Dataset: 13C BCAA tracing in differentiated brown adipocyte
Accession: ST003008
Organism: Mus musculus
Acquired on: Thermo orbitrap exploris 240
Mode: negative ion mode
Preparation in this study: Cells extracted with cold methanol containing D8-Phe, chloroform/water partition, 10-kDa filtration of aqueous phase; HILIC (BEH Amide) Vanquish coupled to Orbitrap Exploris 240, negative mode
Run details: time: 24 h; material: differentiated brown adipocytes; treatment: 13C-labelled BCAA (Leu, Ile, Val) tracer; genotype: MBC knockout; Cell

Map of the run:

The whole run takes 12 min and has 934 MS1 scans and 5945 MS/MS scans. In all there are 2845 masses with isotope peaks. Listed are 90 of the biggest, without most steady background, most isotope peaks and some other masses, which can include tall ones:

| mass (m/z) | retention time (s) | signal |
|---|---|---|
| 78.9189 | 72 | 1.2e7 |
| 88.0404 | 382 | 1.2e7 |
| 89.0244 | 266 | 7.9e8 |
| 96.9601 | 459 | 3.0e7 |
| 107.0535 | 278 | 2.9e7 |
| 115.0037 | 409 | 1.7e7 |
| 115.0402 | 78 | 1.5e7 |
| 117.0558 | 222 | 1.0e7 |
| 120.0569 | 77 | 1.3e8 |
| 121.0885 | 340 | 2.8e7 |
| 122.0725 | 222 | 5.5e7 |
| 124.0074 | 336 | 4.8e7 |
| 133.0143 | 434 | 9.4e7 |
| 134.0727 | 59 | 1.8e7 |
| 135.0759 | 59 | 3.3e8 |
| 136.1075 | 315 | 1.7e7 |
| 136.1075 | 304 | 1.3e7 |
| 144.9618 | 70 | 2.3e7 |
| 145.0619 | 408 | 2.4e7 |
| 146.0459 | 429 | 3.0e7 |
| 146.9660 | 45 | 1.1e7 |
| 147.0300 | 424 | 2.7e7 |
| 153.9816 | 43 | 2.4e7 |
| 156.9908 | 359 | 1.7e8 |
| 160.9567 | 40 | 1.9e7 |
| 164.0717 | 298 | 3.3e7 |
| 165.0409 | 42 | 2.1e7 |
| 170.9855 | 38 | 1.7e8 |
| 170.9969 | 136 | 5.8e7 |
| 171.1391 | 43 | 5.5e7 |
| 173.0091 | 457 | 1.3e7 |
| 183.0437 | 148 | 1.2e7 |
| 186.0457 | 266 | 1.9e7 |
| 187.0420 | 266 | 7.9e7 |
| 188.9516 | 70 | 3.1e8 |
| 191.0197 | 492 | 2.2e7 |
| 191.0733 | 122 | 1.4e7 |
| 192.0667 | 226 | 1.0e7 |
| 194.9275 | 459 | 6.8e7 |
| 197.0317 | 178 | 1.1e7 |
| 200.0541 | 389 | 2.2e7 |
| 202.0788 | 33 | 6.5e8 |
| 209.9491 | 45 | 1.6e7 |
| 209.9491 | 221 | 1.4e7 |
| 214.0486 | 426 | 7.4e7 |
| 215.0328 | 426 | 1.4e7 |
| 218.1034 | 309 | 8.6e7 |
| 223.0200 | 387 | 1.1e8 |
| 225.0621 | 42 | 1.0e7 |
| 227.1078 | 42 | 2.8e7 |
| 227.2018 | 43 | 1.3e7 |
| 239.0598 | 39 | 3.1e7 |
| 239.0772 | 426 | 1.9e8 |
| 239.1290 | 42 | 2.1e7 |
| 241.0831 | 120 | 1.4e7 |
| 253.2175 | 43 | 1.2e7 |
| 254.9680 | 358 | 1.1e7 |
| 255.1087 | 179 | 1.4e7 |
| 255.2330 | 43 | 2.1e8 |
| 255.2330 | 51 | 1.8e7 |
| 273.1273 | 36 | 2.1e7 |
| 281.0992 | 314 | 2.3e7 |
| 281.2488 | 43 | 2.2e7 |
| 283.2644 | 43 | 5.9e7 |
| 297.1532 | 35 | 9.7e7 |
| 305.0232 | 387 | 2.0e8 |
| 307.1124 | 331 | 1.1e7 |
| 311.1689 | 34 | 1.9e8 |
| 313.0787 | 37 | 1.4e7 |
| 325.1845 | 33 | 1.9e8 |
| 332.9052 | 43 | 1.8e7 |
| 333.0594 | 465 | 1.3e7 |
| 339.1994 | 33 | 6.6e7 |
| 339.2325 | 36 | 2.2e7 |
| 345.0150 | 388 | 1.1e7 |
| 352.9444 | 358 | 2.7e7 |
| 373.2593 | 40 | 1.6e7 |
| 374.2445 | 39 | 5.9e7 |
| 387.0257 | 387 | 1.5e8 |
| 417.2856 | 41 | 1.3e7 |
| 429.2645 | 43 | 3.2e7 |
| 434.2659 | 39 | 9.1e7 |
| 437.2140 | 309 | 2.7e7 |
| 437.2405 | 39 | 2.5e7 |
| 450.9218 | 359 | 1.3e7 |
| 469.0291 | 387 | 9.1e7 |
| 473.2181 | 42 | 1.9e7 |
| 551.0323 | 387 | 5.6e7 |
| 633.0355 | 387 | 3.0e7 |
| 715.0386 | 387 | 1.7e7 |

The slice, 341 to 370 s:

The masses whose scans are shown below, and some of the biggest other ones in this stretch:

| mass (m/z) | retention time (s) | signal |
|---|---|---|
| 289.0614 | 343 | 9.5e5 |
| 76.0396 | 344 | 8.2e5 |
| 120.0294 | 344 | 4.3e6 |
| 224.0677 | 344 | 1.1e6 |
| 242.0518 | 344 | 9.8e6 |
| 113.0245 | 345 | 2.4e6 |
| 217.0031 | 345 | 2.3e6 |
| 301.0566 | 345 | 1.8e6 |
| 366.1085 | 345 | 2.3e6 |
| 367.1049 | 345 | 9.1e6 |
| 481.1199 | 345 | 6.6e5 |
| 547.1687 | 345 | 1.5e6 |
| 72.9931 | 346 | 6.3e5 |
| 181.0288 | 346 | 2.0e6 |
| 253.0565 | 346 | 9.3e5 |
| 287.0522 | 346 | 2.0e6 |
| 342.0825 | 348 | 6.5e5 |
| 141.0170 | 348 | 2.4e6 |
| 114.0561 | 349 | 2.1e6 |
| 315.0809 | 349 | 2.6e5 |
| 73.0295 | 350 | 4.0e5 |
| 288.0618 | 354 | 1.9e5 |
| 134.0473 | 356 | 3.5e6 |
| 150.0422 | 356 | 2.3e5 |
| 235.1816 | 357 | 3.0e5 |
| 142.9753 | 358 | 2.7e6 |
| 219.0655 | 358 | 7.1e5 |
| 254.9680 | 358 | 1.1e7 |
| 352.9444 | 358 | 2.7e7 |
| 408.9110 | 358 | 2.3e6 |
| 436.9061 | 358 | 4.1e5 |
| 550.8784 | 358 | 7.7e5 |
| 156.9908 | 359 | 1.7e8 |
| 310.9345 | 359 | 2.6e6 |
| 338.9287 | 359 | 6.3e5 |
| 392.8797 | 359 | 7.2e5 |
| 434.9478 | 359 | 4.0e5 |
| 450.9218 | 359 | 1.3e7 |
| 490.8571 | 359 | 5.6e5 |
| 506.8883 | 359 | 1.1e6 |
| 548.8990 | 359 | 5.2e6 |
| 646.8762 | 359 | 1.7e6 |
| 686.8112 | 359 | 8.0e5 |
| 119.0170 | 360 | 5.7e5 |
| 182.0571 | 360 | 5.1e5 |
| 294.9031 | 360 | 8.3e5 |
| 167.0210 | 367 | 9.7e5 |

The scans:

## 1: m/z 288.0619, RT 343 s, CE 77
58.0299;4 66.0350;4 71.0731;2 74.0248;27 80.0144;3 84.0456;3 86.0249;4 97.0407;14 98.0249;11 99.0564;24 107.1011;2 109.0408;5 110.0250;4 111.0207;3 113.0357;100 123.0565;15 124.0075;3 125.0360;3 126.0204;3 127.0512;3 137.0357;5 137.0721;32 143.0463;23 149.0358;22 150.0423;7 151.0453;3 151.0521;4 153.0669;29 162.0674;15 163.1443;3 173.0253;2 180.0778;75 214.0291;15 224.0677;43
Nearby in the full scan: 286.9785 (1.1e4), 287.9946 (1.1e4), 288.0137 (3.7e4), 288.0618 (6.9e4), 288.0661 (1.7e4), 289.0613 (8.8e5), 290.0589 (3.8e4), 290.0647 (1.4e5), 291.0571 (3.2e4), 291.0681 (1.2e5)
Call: Small ions: 153.0669 C7H9N2O2-, 143.0463 C5H7N2O3-, 137.0721 C7H9N2O-, 123.0565 C6H7N2O-, 113.0357 C4H5N2O2-, 99.0564 C4H7N2O-, 98.0249 C4H4NO2-, 97.0407 C4H5N2O-, 74.0248 C2H4NO2-. Often a marker: 74.0248 (glycinate); isomers are possible.

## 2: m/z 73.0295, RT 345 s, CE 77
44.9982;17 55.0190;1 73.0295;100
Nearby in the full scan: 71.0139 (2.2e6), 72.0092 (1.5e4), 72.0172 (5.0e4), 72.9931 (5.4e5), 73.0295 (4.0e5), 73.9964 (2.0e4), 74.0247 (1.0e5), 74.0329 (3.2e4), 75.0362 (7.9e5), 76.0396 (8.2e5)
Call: Composition C3H5O2-; not identified further. (p = 1.00) The spectrum may be mixed.
Annotated peaks: 44.9982 CHO2- (C2H4 lost); 55.0190 C3H3O- (H2O lost); 73.0295 C3H5O2- precursor

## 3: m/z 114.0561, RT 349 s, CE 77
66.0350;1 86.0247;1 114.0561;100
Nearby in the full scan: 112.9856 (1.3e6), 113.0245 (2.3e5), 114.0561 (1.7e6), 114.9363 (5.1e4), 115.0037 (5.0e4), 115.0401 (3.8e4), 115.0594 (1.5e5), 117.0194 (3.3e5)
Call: C5H9NO2, seen as [M-H]-; assigned to Proline, O=C(O)C1CCCN1. (p = 0.96).
Structure candidates for C5H9NO2 [M-H]-, most likely first: Proline, O=C(O)C1CCCN1 0.96; other 0.04
Annotated peaks: 66.0350 C4H4N- (CH4O2 lost); 86.0247 C3H4NO2- (C2H4 lost); 114.0561 C5H8NO2- precursor

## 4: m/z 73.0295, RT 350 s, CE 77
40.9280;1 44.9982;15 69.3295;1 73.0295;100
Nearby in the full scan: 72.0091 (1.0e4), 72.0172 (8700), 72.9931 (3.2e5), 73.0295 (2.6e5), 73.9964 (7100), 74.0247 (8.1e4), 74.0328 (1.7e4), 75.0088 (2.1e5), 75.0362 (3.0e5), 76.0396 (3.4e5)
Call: Composition C3H5O2-; not identified further. (p = 1.00) The spectrum may be mixed.
Structure candidates for C3H6O2 [M-H]-, most likely first: propionate, CCC(=O)O 0.05; Hydroxyacetone, CC(=O)CO 0.04; Methyl acetate, COC(C)=O 0.03; other 0.88
Annotated peaks: 44.9982 CHO2- (C2H4 lost); 73.0295 C3H5O2- precursor

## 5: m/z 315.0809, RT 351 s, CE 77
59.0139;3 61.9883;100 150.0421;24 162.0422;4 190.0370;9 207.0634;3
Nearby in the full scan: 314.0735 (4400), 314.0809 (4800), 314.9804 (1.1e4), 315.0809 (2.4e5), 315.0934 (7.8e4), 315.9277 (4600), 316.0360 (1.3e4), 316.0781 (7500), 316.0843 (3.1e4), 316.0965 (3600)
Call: Tentative composition C16H15N2O3S-. This ion alone may not settle the call. (p = 0.78)

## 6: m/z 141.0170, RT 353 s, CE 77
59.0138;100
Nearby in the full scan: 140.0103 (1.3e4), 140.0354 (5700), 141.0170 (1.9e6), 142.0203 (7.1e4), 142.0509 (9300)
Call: Composition C4H6NaO4-; not identified further. This ion alone may not settle the call. (p = 0.97).
Annotated peaks: 59.0138 C2H3O2- (C2H3NaO2 lost)

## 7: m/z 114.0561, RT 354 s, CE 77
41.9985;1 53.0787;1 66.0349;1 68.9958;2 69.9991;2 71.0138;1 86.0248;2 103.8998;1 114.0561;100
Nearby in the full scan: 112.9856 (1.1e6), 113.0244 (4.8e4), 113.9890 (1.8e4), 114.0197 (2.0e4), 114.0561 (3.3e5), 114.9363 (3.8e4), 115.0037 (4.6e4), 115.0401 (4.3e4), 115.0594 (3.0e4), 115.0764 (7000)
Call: Composition C5H8NO2-; not identified further.

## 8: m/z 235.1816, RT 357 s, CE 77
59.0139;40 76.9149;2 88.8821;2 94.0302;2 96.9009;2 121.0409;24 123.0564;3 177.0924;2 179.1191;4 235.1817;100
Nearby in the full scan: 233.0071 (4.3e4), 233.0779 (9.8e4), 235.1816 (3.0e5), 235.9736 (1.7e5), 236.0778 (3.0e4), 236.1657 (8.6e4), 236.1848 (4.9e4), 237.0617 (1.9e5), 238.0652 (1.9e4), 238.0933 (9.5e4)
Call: Losses from the precursor: C4H8 to 179.1191. Small ions: 123.0564 C6H7N2O-.

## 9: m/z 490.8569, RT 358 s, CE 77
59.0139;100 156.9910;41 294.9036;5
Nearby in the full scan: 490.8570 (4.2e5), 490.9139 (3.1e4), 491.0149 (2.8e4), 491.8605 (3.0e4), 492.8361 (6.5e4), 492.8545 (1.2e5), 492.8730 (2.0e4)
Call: Small ions: 59.0139 C2H3O2-. Formula candidates: C16H6BrCl2O9- 0.17.

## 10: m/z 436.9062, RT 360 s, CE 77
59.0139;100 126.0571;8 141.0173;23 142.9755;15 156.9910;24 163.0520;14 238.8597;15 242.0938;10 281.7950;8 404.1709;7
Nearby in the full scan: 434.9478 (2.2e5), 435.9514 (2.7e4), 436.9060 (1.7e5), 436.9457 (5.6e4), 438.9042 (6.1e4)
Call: Probably not a sample metabolite as such: salt cluster ion, C5H7O14PNa5-. (p = 0.85)

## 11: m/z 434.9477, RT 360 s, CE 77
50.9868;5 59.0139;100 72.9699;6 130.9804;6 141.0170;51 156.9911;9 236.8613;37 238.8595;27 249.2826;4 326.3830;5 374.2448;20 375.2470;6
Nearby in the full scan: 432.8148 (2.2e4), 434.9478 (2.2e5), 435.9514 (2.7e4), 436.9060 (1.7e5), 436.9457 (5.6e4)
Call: Probably not a sample metabolite as such: salt cluster ion, C8H15O12PNaK2-. (p = 0.84)

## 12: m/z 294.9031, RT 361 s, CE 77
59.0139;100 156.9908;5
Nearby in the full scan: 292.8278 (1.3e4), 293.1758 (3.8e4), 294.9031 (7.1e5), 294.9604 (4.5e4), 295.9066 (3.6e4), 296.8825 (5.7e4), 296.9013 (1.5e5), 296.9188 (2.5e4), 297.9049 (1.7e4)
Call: Probably not a sample metabolite as such: salt cluster ion, C4H6O8ClK2-. (p = 0.97)

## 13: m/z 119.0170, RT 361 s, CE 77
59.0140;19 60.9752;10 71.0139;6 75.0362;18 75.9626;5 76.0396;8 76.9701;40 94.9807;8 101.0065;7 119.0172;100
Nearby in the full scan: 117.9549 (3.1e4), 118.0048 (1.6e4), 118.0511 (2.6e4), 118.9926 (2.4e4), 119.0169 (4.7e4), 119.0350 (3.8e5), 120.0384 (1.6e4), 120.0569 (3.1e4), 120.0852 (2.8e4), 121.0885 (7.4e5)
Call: Reads as inorganic or metal-containing ion. A better scan would help confirm this. (p = 0.78) The spectrum may be mixed.

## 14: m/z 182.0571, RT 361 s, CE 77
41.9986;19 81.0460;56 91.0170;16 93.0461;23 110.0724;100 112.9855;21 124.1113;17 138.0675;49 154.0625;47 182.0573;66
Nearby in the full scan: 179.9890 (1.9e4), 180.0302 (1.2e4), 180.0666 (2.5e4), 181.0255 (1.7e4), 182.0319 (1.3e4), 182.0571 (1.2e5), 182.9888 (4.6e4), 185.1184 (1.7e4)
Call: Likely 2-formamido-3-(1H-imidazol-5-yl)propanoic acid, O=CNC(Cc1cnc[nH]1)C(=O)O (C7H9N3O3, [M-H]-). (p = 0.71). Class: Carboxylic acids and derivatives.
Structure candidates for C7H9N3O3 [M-H]-, most likely first: 2-formamido-3-(1H-imidazol-5-yl)propanoic acid, O=CNC(Cc1cnc[nH]1)C(=O)O 0.71; other 0.29
Annotated peaks: 41.9986 CNO- cyanate; 81.0460 C4H5N2- (piece *Cc1cnc[nH]1); 91.0170 C4HN3-•; 93.0461 C5H5N2- (C2H3NO3 lost); 110.0724 C5H8N3- (C2O3 lost); 138.0675 C6H8N3O- (CO2 lost); 154.0625 C6H8N3O2- (CO lost); 182.0573 C7H8N3O3- precursor

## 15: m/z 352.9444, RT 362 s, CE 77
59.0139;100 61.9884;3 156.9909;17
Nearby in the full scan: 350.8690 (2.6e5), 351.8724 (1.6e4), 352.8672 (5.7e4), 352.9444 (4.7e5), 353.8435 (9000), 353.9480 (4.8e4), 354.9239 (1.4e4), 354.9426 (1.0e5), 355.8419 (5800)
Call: Probably not a sample metabolite as such: salt cluster ion, C6H12O10PK2-. (p = 0.94)

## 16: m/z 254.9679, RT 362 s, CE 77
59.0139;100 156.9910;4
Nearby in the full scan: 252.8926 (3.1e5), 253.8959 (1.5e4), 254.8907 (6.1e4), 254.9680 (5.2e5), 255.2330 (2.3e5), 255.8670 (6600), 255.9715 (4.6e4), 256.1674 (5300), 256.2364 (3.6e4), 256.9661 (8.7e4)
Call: Probably not a sample metabolite as such: salt cluster ion, C6H9O6K2-. (p = 0.97)

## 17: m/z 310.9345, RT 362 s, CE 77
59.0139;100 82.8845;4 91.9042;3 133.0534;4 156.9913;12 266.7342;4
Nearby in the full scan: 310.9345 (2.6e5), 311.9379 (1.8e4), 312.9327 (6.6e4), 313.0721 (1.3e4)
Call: Probably not a sample metabolite as such: salt cluster ion, C4H10O9PK2-. A better scan would help confirm this. (p = 0.94)

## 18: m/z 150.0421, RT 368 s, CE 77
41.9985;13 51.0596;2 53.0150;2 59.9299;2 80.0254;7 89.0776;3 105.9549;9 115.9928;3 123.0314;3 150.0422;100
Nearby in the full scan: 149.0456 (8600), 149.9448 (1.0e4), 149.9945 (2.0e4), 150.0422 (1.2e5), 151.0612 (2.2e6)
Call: C5H4N5O-; most likely C5H5N5O as [M-H]-. No structure assigned. (p = 0.89).
Structure candidates for C5H5N5O [M-H]-, most likely first: 8-Oxo-adenine, Nc1ncnc2nc(O)[nH]c12 0.31; 2,6-dihydro-1H-pyrimido[5,4-e][1,2,4]triazin-5-one, O=c1[nH]cnc2c1N=CNN2 0.16; 2-aminopurin-2-ol, NC1(O)N=CC2=NC=NC2=N1 0.03; 8-amino-3,7-dihydropurin-2-one, Nc1nc2[nH]c(=O)ncc2[nH]1 0.03; other 0.47
Annotated peaks: 41.9985 CNO-; 53.0150 C2HN2- (C3H3N3O lost); 80.0254 C3H2N3- (C2H2N2O lost); 123.0314 C4H3N4O- (HCN lost); 150.0422 C5H4N5O- precursor

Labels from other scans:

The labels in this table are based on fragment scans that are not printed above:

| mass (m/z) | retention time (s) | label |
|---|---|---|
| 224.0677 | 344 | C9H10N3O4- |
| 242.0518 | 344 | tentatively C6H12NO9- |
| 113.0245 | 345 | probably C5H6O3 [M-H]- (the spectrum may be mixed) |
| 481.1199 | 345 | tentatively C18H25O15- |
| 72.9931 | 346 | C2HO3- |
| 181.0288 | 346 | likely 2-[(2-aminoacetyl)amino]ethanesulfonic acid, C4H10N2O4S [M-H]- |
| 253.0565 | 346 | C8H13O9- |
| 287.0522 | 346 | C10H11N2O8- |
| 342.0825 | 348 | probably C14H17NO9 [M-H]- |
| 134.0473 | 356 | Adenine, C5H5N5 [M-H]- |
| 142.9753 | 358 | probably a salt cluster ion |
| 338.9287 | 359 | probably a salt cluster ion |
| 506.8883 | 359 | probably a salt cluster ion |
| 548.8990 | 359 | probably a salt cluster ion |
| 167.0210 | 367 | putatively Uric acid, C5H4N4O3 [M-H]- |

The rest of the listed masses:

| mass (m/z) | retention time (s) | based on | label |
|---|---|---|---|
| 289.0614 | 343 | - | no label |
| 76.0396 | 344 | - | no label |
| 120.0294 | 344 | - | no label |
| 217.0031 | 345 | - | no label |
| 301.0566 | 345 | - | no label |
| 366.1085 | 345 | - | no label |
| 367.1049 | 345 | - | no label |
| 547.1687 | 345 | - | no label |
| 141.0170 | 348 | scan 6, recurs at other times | probably C4H6NaO4- (perhaps background, or a peak's tail) |
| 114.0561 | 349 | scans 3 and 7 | Proline, C5H9NO2 [M-H]- |
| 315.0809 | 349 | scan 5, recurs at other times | tentatively C16H15N2O3S- (perhaps background, or a peak's tail) |
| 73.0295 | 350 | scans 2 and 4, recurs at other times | C3H5O2- (the spectrum may be mixed) (perhaps background, or a peak's tail) |
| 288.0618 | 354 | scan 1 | no label |
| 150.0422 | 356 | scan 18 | probably C5H5N5O [M-H]- |
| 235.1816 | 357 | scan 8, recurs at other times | no label (perhaps background, or a peak's tail) |
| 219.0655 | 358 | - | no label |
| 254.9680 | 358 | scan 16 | probably a salt cluster ion |
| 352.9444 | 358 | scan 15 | probably a salt cluster ion |
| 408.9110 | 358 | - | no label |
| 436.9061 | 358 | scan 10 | probably a salt cluster ion |
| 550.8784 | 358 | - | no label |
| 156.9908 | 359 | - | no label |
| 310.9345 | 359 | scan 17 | probably a salt cluster ion |
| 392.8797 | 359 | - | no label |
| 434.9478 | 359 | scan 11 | probably a salt cluster ion |
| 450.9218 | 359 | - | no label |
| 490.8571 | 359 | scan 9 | no label |
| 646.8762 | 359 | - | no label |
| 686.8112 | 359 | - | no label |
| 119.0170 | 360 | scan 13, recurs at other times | probably an inorganic or metal-containing ion (perhaps background, or a peak's tail) |
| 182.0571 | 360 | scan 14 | likely 2-formamido-3-(1H-imidazol-5-yl)propanoic acid, C7H9N3O3 [M-H]- |
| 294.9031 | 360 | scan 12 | probably a salt cluster ion |